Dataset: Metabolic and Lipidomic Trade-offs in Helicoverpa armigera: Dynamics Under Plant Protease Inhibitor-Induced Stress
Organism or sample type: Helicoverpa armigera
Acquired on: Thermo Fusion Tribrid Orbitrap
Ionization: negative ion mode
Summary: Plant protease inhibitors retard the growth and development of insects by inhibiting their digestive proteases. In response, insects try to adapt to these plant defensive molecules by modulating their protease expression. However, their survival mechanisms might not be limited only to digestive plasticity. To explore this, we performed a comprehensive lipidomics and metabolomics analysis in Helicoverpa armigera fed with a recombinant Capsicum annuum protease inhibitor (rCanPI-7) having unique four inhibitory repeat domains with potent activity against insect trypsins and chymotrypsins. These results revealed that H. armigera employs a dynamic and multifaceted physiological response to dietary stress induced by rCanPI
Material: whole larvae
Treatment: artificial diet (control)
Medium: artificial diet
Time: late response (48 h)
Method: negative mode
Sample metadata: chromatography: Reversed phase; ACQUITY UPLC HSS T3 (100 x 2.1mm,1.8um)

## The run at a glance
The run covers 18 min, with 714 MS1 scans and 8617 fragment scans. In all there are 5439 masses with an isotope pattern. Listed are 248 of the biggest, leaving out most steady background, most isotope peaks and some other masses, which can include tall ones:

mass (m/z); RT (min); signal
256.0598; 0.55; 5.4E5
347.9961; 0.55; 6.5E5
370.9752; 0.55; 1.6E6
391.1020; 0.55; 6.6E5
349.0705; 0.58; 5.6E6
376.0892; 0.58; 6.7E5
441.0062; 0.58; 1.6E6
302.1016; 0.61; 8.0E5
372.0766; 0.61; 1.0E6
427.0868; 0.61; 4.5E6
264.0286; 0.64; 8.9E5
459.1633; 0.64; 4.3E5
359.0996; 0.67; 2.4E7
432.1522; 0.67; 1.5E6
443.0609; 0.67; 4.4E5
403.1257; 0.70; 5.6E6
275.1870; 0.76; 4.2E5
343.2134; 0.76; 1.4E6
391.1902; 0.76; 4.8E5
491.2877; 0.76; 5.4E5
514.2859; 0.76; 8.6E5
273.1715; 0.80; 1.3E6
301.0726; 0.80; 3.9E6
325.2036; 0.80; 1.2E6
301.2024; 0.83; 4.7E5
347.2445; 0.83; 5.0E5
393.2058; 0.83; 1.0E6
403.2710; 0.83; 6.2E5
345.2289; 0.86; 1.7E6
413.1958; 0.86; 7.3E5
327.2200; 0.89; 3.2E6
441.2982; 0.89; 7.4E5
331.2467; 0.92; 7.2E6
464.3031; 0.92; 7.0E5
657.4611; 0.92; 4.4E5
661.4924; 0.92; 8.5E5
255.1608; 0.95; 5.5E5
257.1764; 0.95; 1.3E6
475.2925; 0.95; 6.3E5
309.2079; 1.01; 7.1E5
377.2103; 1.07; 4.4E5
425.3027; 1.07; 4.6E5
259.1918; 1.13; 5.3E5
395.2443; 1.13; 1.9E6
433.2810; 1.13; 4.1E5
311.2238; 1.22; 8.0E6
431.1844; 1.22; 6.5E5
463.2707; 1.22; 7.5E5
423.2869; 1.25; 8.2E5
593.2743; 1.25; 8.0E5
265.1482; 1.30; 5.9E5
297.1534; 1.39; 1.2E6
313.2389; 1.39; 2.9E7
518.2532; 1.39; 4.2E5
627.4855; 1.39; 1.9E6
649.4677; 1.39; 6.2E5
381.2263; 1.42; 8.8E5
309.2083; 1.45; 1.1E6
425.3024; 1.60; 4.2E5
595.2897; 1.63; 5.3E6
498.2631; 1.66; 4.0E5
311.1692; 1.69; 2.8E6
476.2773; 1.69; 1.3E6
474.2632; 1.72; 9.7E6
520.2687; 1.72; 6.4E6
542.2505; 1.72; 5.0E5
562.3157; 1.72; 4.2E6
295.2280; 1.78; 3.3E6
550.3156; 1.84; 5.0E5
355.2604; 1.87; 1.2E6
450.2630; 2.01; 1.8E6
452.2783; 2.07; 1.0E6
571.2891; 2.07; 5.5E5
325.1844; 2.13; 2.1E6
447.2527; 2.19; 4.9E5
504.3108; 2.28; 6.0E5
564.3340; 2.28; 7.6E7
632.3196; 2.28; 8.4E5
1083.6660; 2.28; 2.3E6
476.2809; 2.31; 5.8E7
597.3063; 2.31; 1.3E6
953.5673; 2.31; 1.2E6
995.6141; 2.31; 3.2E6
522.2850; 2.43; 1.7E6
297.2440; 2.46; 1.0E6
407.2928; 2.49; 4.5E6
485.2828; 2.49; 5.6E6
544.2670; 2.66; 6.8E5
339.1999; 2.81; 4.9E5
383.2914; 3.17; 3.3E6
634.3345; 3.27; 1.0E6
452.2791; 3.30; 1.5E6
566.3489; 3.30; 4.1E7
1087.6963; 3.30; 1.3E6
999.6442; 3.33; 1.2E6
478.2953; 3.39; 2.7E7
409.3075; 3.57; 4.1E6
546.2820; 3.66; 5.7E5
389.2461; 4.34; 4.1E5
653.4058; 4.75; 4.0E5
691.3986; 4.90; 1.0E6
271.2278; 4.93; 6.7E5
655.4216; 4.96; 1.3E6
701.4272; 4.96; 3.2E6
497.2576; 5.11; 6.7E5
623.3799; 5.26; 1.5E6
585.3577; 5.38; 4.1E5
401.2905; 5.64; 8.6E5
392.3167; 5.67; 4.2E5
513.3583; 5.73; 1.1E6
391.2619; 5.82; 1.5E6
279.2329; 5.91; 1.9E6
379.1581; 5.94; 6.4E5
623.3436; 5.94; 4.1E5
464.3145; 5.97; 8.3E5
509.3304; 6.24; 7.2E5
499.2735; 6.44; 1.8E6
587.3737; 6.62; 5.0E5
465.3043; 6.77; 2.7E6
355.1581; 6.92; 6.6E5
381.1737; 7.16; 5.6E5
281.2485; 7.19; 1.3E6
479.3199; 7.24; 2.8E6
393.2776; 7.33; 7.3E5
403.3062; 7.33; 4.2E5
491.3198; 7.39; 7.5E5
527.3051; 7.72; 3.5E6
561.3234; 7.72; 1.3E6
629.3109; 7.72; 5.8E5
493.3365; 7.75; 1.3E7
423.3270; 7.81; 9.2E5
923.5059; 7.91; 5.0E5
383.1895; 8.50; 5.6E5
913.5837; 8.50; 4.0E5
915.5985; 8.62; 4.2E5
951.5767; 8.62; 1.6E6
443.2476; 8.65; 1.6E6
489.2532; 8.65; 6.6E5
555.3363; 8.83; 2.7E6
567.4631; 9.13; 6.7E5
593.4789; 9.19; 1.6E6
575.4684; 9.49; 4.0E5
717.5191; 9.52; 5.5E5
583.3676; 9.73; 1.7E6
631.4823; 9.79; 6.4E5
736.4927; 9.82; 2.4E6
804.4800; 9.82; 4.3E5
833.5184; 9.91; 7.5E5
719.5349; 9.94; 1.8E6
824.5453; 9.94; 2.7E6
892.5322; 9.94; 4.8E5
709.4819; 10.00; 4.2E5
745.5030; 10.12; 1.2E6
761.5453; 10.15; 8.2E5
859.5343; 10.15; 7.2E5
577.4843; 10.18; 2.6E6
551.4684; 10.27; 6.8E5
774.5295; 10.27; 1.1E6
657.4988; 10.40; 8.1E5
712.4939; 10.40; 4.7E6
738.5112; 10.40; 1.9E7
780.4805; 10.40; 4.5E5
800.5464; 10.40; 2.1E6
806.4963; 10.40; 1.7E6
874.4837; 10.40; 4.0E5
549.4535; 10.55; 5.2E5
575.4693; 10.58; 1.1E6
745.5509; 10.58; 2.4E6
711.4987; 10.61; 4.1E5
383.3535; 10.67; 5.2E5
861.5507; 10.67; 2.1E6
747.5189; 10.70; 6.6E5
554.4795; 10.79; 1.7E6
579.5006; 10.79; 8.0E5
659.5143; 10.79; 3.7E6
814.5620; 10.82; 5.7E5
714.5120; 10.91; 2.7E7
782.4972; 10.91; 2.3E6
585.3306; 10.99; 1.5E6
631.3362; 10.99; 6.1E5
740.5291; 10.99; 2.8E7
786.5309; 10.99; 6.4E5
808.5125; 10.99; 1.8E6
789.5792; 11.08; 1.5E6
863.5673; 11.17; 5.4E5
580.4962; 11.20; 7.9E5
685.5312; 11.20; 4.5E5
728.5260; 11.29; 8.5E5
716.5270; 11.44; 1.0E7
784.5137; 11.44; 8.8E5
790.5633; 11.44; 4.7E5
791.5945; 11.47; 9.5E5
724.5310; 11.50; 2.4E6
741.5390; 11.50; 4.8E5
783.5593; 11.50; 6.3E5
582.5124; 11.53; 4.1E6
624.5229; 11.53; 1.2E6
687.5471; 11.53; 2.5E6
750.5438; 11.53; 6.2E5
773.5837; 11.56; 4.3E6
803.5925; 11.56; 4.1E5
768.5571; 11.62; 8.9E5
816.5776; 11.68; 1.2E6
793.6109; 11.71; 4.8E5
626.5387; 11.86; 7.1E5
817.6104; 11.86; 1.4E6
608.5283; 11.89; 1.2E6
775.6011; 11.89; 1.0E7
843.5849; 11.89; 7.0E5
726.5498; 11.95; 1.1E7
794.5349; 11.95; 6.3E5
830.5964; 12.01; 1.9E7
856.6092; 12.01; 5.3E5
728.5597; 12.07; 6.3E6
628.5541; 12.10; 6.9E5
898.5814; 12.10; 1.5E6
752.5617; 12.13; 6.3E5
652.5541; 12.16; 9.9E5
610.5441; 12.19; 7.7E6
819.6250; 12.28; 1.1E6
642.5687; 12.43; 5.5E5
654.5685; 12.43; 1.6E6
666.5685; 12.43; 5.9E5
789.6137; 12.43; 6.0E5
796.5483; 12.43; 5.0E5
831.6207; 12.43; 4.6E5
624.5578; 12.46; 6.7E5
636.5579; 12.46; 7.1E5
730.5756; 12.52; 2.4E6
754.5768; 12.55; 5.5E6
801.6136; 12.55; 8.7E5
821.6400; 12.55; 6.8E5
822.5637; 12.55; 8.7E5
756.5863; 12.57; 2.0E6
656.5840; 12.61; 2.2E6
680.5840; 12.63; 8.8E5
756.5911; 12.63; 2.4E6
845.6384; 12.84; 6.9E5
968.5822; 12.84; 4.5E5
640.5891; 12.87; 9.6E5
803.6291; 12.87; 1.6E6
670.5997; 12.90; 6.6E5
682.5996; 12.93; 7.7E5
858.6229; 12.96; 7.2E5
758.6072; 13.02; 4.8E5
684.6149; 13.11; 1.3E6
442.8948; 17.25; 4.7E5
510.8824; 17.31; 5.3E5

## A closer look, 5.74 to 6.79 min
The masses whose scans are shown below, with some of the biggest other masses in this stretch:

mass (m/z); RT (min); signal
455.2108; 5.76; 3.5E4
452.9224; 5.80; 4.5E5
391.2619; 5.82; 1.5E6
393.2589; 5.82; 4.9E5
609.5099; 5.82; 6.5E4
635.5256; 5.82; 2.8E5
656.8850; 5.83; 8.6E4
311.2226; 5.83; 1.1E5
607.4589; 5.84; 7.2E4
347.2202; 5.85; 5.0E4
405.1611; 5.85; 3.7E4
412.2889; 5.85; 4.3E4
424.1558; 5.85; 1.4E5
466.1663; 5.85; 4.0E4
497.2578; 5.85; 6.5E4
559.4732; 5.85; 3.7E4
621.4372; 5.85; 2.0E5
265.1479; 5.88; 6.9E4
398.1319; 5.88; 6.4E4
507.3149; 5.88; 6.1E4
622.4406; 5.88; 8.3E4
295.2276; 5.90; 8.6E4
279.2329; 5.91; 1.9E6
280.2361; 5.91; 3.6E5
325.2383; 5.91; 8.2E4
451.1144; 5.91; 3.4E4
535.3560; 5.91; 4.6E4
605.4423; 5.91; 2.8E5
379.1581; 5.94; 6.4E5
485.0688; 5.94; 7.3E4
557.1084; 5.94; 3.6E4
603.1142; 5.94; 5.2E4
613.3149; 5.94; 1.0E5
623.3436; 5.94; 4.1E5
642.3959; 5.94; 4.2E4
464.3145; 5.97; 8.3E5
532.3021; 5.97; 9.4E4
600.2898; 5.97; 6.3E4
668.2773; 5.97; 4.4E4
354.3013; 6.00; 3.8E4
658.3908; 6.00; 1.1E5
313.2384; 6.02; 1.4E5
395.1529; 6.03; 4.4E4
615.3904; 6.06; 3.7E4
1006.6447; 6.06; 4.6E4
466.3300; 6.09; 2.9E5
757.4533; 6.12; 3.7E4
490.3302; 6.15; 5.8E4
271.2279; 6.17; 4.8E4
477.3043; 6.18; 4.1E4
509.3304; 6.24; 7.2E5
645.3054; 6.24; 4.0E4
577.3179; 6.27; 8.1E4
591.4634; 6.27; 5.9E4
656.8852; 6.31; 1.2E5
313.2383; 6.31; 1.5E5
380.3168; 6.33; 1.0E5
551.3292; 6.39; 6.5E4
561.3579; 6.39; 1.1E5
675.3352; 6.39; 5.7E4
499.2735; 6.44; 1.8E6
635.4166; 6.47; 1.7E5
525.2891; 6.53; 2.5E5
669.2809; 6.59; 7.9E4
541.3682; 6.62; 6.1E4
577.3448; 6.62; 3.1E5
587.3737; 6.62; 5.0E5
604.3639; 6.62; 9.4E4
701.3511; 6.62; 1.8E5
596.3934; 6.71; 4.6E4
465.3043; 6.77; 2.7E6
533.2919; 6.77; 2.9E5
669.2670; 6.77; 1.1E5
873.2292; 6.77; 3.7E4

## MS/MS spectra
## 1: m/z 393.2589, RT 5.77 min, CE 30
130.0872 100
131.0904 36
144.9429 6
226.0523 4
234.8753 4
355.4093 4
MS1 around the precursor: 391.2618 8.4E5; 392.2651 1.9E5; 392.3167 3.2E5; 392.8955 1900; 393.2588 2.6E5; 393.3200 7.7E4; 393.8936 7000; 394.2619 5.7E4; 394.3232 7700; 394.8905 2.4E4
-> Ranked ion formulas (unconfirmed): C22H37N2O2S-, score 0.23. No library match.

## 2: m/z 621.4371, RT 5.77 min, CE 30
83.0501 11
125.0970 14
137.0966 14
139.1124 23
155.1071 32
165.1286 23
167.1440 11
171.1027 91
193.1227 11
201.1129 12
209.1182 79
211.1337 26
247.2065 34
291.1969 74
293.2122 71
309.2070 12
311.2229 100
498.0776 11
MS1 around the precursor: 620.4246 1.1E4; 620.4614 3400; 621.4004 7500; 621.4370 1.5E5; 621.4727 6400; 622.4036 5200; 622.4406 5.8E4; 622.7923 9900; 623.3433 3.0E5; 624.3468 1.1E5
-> Best ion formula, uncertain: C36H61O8-. A better scan would help confirm this. Estimated probability 0.75.
Possible structures for C35H60O6 [M+HCOO]- (probability): Daucosterol, CCC(CCC(C)C1CCC2C3CC=C4CC(OC5OC(CO)C(O)C(O)C5O)CCC4(C)C3CCC12C)C(C)C (13%); not listed (87%)
Assigned peaks: 83.0501 C5H7O-; 125.0970 C8H13O-; 137.0966 C9H13O-; 139.1124 C9H15O-; 155.1071 C9H15O2-; 165.1286 C11H17O-; 167.1440 C11H19O-; 171.1027 C9H15O3-; 193.1227 C12H17O2-; 201.1129 C10H17O4-; 209.1182 C12H17O3-; 211.1337 C12H19O3-; 247.2065 C17H27O-; 291.1969 C18H27O3-; 293.2122 C18H29O3-; 309.2070 C18H29O4-; 311.2229 C18H31O4-

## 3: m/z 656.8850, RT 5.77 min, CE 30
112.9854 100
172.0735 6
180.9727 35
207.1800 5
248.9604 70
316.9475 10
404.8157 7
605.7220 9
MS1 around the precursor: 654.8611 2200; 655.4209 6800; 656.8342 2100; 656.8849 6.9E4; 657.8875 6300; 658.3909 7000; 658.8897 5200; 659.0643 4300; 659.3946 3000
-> Reads as inorganic or metal-containing ion. Estimated probability 0.80.

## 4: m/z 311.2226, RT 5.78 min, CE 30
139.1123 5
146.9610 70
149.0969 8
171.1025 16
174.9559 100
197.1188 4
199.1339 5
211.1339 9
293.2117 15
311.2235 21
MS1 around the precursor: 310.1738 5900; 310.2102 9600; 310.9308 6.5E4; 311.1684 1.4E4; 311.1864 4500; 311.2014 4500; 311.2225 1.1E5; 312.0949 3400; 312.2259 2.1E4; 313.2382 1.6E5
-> Best ion formula, uncertain: C18H31O4-. Much of the strong signal is not assigned to this ion.

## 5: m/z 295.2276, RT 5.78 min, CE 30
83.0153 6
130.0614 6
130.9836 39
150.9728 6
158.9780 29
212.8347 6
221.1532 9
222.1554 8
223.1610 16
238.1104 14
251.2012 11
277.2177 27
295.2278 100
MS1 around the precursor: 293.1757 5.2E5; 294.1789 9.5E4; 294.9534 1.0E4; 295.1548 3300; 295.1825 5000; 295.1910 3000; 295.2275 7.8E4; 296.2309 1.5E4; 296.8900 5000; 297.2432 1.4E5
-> Composition C18H31O3-; not identified further.

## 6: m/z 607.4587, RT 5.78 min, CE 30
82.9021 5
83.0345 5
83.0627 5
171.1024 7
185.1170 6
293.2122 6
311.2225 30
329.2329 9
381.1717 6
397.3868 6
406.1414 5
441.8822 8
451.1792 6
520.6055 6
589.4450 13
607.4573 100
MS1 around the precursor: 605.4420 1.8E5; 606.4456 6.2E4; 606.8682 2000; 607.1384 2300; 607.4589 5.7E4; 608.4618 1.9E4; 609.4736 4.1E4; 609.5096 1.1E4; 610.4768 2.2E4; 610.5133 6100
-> Best ion formula, uncertain: C36H63O7-. Estimated probability 0.61.
Possible structures for C36H64O7 [M-H]- (probability): CCCCCCCCCCC(O)C1CCC(C2CCC(C(O)CCCC(O)CCCCCCCC3=CC(C)OC3=O)O2)O1 (5%); goniothalamicin formal, CCCCCCCCCCCCCCC(O)C1CCC(C2CCC(CCCCCC(O)CC3=CC(C)OC3=O)OCO2)O1 (4%); arianacin formal, CCCCCCCCCCCCC(O)C1CCC(C2CCC(CCCCCCCC(O)CC3=CC(C)OC3=O)OCO2)O1 (3%); not listed (88%)
Assigned peaks: 171.1024 C9H15O3-; 293.2122 C18H29O3-; 311.2225 C18H31O4-; 329.2329 C18H33O5-; 589.4450 C36H61O6-; 607.4573 precursor

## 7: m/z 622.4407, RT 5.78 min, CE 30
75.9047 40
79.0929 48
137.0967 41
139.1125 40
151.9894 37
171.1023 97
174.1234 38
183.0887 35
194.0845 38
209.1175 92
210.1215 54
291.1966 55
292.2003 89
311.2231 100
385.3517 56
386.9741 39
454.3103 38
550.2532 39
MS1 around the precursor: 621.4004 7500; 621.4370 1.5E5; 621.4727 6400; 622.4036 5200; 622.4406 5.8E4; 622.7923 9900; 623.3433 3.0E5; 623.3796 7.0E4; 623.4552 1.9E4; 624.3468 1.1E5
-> Best ion formula, uncertain: C36H61O8-. The selected precursor is its M+1 isotope peak.

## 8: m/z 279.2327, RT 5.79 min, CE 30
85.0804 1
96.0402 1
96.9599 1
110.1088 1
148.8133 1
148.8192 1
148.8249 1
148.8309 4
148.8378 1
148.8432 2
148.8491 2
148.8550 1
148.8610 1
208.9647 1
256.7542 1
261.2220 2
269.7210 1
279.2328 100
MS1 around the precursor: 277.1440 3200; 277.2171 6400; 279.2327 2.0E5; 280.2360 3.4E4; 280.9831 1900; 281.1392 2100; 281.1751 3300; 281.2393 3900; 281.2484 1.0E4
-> Composition C18H31O2-; not identified further. A better scan would help confirm this.

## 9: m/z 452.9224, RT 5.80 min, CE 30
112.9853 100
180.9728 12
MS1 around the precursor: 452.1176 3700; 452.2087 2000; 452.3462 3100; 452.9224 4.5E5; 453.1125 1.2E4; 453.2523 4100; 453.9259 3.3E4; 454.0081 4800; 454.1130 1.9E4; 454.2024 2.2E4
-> Reads as inorganic or metal-containing ion. Estimated probability 0.80.

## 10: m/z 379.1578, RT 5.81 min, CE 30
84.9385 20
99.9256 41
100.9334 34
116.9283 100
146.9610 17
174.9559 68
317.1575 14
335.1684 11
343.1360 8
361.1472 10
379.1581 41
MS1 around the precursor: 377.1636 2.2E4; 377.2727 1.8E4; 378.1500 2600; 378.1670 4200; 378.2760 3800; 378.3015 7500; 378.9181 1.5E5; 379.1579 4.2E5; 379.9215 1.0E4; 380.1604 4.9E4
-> Losses from the precursor: H2O to 361.1472, CO2 to 335.1684. No formula scored well. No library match.

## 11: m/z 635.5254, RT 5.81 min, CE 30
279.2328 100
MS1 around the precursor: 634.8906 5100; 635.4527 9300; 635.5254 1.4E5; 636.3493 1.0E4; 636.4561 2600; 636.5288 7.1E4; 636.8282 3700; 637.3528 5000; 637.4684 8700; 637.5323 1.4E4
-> Best ion formula, uncertain: C39H71O6-.
Assigned peaks: 279.2328 C18H31O2-

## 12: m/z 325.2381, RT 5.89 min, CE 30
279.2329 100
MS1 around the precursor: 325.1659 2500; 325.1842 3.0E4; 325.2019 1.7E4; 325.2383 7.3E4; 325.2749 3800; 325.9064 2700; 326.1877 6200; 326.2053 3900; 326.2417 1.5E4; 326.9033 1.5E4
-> Composition C19H33O4-; not identified further. Estimated probability 0.99.
Assigned peaks: 279.2329 C18H31O2-

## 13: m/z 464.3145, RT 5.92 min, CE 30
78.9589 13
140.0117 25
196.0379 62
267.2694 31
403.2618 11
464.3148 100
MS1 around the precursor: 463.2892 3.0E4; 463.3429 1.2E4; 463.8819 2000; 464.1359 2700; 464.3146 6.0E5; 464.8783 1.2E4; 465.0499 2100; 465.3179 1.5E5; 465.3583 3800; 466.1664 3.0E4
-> Composition C23H47NO6P-; not identified further. Estimated probability 1.00.
Assigned peaks: 78.9589 O3P-; 140.0117 C2H7NO4P-; 196.0379 C5H11NO5P-; 267.2694 C18H35O-; 403.2618 C21H40O5P-; 464.3148 precursor

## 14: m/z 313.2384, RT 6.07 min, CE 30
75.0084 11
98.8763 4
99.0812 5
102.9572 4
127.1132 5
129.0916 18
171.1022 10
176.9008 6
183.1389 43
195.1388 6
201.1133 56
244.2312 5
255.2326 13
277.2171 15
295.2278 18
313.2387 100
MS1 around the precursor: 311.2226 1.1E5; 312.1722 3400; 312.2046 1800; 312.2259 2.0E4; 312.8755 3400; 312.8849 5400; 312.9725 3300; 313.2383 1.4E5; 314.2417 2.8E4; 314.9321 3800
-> Composition C18H33O4-; not identified further. Estimated probability 1.00.
Assigned peaks: 75.0084 C2H3O3-; 99.0812 C6H11O-; 127.1132 C8H15O-; 129.0916 C7H13O2-; 171.1022 C9H15O3-; 183.1389 C11H19O2-; 195.1388 C12H19O2-; 201.1133 C10H17O4-; 255.2326 C16H31O2-; 277.2171 C18H29O2-; 295.2278 C18H31O3-; 313.2387 precursor

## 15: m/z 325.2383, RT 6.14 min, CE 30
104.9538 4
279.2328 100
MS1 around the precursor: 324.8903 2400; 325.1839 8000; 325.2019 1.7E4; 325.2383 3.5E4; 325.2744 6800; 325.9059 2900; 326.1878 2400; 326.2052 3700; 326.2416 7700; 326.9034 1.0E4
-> Composition C19H33O4-; not identified further. Estimated probability 0.99.
Assigned peaks: 279.2328 C18H31O2-

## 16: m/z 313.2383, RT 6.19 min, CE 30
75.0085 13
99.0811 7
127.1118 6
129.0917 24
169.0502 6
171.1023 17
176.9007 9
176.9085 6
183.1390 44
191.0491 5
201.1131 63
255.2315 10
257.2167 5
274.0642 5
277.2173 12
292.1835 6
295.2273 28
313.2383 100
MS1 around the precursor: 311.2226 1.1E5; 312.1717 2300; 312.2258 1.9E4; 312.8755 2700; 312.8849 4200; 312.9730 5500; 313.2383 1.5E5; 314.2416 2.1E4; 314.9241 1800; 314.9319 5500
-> Composition C18H33O4-; not identified further. May be an in-source fragment. Estimated probability 1.00.
Assigned peaks: 75.0085 C2H3O3-; 99.0811 C6H11O-; 127.1118 C8H15O-; 129.0917 C7H13O2-; 171.1023 C9H15O3-; 183.1390 C11H19O2-; 201.1131 C10H17O4-; 255.2315 C16H31O2-; 277.2173 C18H29O2-; 295.2273 C18H31O3-; 313.2383 precursor

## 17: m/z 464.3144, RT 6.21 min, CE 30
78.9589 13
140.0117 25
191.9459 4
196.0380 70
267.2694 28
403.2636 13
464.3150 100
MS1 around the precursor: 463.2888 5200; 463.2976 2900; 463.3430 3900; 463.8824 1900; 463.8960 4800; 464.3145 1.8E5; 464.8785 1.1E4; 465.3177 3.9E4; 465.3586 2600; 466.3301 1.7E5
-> Composition C23H47NO6P-; not identified further. Estimated probability 1.00.
Assigned peaks: 78.9589 O3P-; 140.0117 C2H7NO4P-; 196.0380 C5H11NO5P-; 267.2694 C18H35O-; 403.2636 C21H40O5P-; 464.3150 precursor

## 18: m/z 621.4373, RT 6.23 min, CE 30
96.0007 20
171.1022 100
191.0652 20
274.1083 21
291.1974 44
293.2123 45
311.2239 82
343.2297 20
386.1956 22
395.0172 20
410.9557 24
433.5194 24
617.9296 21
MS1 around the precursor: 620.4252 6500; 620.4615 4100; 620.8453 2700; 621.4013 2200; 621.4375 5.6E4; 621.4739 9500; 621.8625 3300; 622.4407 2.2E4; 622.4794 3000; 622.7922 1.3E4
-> Composition C36H61O8-; not identified further. Estimated probability 0.93.
Possible structures (probability): Daucosterol, CCC(CCC(C)C1CCC2C3CC=C4CC(OC5OC(CO)C(O)C(O)C5O)CCC4(C)C3CCC12C)C(C)C as [M+HCOO]- (15%); CCCCCC(=CCC=CCCCCCCCC(=O)OC(CCCCCCC=CCC=C(CCCCC)OO)C(=O)O)OO as [M-H]- (4%); not listed (81%)
Assigned peaks: 171.1022 C9H15O3-; 291.1974 C18H27O3-; 293.2123 C18H29O3-; 311.2239 C18H31O4-; 343.2297 C22H31O3-; 386.1956 C19H30O8-•

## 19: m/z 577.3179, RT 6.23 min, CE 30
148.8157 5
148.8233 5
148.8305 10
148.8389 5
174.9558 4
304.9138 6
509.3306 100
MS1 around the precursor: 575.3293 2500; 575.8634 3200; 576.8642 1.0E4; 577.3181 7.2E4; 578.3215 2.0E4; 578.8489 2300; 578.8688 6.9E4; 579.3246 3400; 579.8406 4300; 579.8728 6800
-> Ranked ion formulas (unconfirmed): C35H45O7-, score 0.21. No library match.

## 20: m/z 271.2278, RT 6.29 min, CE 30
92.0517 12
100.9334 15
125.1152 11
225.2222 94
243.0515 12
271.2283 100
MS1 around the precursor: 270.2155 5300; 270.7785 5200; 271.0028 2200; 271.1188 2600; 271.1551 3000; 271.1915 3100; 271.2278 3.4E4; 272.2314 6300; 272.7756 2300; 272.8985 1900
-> Composition C16H31O3-; not identified further. Estimated probability 1.00. Likely class: Fatty Acyls.
Assigned peaks: 225.2222 C15H29O-; 271.2283 precursor

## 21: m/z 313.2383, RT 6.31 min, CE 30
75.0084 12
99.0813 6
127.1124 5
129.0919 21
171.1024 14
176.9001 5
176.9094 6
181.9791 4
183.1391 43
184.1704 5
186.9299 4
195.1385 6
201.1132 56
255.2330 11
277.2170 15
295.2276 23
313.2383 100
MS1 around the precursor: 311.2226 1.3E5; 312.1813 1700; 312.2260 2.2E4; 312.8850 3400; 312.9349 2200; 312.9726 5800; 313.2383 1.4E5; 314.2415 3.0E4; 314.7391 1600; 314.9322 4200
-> Composition C18H33O4-; not identified further. Estimated probability 1.00. Likely class: Fatty Acyls.
Assigned peaks: 75.0084 C2H3O3-; 99.0813 C6H11O-; 127.1124 C8H15O-; 129.0919 C7H13O2-; 171.1024 C9H15O3-; 183.1391 C11H19O2-; 195.1385 C12H19O2-; 201.1132 C10H17O4-; 255.2330 C16H31O2-; 277.2170 C18H29O2-; 295.2276 C18H31O3-; 313.2383 precursor

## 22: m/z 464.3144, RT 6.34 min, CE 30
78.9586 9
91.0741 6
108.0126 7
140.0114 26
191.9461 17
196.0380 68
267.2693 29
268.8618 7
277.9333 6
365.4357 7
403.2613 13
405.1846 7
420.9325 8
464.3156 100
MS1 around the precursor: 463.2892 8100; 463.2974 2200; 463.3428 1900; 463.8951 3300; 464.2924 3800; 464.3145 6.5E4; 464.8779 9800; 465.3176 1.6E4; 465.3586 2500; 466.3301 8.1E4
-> Composition C23H47NO6P-; not identified further. Estimated probability 1.00. Likely class: Glycerophospholipids.
Assigned peaks: 78.9586 O3P-; 140.0114 C2H7NO4P-; 196.0380 C5H11NO5P-; 267.2693 C18H35O-; 403.2613 C21H40O5P-; 464.3156 precursor

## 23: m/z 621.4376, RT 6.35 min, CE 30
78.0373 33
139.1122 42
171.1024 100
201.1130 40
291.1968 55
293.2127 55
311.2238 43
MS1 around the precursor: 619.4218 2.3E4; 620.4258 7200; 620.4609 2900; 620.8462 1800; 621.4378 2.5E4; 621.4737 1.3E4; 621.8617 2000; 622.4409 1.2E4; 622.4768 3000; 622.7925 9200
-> Best ion formula, uncertain: C36H61O8-. Estimated probability 0.71.
Assigned peaks: 139.1122 C9H15O-; 171.1024 C9H15O3-; 201.1130 C10H17O4-; 291.1968 C18H27O3-; 293.2127 C18H29O3-; 311.2238 C18H31O4-

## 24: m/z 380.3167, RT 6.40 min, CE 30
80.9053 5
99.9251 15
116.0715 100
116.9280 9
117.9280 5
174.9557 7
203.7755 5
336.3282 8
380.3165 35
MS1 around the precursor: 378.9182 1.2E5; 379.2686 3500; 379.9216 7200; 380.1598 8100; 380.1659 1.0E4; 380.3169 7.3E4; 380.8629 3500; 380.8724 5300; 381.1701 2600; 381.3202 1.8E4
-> Likely formula C23H43NO3 ([M-H]-, ion C23H42NO3-). Estimated probability 0.97.
Assigned peaks: 116.0715 C5H10NO2-; 336.3282 C22H42NO-; 380.3165 precursor

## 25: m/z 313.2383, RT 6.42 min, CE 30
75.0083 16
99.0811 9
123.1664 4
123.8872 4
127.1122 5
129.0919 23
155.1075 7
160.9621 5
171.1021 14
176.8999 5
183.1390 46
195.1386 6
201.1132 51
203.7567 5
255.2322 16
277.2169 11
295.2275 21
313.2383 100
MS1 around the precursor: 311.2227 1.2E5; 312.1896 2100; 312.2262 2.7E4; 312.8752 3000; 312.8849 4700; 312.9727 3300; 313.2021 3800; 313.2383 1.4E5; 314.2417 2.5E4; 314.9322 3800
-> Likely formula C18H34O4 ([M-H]-, ion C18H33O4-). Estimated probability 0.96.
Assigned peaks: 75.0083 C2H3O3-; 99.0811 C6H11O-; 127.1122 C8H15O-; 129.0919 C7H13O2-; 155.1075 C9H15O2-; 171.1021 C9H15O3-; 183.1390 C11H19O2-; 195.1386 C12H19O2-; 201.1132 C10H17O4-; 255.2322 C16H31O2-; 277.2169 C18H29O2-; 295.2275 C18H31O3-; 313.2383 precursor

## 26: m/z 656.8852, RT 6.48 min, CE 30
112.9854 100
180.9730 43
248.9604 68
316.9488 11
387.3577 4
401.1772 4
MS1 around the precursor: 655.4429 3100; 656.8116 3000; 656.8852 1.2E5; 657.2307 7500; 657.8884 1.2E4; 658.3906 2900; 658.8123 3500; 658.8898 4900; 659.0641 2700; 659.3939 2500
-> Reads as inorganic or metal-containing ion. Estimated probability 0.80.

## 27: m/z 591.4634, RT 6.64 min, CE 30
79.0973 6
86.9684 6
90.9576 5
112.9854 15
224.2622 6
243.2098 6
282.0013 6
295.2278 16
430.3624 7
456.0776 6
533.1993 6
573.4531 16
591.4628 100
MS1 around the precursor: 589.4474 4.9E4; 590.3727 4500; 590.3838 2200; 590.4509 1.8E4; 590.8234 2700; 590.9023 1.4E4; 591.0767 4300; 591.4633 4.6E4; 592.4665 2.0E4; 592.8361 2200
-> Best ion formula, uncertain: C36H63O6-.

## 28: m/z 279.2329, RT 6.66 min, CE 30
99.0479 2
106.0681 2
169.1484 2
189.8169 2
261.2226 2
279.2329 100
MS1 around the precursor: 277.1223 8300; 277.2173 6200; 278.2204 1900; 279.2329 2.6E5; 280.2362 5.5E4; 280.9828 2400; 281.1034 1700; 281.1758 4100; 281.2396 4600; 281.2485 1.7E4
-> Likely formula C18H32O2 ([M-H]-, ion C18H31O2-).

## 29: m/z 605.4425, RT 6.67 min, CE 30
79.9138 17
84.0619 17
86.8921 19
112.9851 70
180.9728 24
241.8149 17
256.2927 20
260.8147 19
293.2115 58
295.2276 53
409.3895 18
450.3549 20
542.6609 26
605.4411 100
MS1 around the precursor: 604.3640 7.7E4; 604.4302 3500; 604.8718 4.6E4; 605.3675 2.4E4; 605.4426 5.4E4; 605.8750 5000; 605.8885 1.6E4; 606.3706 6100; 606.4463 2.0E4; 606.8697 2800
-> Best ion formula, uncertain: C36H61O7-. A better scan would help confirm this. The spectrum may be mixed.

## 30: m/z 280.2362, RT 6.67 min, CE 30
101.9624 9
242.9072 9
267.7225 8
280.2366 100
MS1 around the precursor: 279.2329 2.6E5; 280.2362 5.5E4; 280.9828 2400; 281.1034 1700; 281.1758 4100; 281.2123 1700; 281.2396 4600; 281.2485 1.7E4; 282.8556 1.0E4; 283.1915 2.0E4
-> Composition C18H31O2-; not identified further. The selected precursor is its M+1 isotope peak.

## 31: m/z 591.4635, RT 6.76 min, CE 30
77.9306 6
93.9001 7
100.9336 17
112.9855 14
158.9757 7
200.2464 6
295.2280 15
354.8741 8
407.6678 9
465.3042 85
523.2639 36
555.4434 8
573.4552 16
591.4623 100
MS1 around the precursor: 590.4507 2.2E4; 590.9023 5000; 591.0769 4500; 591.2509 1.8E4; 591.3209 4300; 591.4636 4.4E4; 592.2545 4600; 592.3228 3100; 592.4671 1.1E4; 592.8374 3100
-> Composition C36H63O6-; not identified further. A better scan would help confirm this. Much of the strong signal is not assigned to this ion.

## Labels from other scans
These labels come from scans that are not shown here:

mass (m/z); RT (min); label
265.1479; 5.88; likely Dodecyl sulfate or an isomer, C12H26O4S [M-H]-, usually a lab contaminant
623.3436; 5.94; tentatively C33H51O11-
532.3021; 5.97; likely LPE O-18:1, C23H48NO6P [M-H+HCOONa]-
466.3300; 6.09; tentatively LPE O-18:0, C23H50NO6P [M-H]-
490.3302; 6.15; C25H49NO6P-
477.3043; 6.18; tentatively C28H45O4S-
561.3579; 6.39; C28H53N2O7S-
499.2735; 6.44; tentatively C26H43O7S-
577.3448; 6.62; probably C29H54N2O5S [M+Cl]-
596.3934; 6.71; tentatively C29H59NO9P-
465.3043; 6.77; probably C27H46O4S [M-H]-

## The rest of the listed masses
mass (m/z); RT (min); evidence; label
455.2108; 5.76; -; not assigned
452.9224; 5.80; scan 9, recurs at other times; probably an inorganic or metal-containing ion (perhaps background, or a peak's tail)
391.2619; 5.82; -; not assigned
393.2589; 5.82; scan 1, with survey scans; probably an isotope peak of 391.2619
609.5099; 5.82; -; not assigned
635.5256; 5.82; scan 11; tentatively C39H71O6-
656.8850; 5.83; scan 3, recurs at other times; probably an inorganic or metal-containing ion (perhaps background, or a peak's tail)
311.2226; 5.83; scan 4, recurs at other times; tentatively C18H31O4- (the spectrum may be mixed) (perhaps background, or a peak's tail)
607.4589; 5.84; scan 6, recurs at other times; tentatively C36H63O7- (perhaps background, or a peak's tail)
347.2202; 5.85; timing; probably [M-H+HCOONa]- of the molecule that gives 279.2329 (C18H32O2)
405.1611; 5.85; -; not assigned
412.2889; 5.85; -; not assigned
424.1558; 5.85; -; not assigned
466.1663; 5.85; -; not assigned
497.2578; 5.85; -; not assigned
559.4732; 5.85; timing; probably [2M-H]- of the molecule that gives 279.2329 (C18H32O2)
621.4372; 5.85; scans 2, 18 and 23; tentatively C36H61O8-
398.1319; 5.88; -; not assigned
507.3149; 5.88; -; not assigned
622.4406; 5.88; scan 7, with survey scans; probably an isotope peak of 621.4372
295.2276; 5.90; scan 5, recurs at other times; probably C18H31O3- (perhaps background, or a peak's tail)
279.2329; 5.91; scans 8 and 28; probably C18H32O2 [M-H]-
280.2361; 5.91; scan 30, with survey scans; probably an isotope peak of 279.2329
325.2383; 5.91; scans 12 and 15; C19H33O4-
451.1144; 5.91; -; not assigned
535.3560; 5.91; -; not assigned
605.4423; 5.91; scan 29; tentatively C36H61O7- (the spectrum may be mixed)
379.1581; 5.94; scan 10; not assigned
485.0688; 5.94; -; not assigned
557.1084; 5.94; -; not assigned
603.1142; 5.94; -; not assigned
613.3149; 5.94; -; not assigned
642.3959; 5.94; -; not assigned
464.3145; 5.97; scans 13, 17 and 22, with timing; probably [M-H]- of the molecule that gives 532.3021 (likely LPE O-18:1)
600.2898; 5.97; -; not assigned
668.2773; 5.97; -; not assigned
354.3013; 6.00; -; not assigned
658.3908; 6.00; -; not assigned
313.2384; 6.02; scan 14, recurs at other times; C18H33O4- (perhaps background, or a peak's tail)
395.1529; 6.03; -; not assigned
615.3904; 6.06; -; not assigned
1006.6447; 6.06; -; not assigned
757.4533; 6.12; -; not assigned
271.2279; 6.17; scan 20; C16H31O3-
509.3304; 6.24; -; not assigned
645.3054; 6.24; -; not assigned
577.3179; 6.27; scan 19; not assigned
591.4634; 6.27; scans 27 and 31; tentatively C36H63O6-
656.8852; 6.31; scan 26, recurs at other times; probably an inorganic or metal-containing ion (perhaps background, or a peak's tail)
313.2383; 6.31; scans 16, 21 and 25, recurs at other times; probably C18H34O4 [M-H]- (perhaps background, or a peak's tail)
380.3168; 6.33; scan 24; probably C23H43NO3 [M-H]-
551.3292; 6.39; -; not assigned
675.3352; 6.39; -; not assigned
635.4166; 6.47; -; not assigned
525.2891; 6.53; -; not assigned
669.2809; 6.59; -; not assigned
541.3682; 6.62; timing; probably [M-H]- of the molecule that gives 577.3448 (C29H54N2O5S)
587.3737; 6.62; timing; probably [M+HCOO]- of the molecule that gives 577.3448 (C29H54N2O5S)
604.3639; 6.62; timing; probably [M+NO3]- of the molecule that gives 577.3448 (C29H54N2O5S)
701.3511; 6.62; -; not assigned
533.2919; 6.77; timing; probably [M-H+HCOONa]- of the molecule that gives 465.3043 (C27H46O4S)
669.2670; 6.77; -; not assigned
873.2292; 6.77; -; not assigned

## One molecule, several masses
- At 5.91 min, 3 masses probably come from one molecule, C18H32O2: 279.2329 [M-H]-, 347.2202 [M-H+HCOONa]- and 559.4732 [2M-H]-.
- At 5.97 min, 2 masses probably come from one molecule, likely LPE O-18:1 (C23H48NO6P): 532.3021 [M-H+HCOONa]- and 464.3145 [M-H]-.
- At 6.62 min, 4 masses probably come from one molecule, C29H54N2O5S: 577.3448 [M+Cl]-, 541.3682 [M-H]-, 587.3737 [M+HCOO]- and 604.3639 [M+NO3]-.
- At 6.77 min, 2 masses probably come from one molecule, C27H46O4S: 465.3043 [M-H]- and 533.2919 [M-H+HCOONa]-.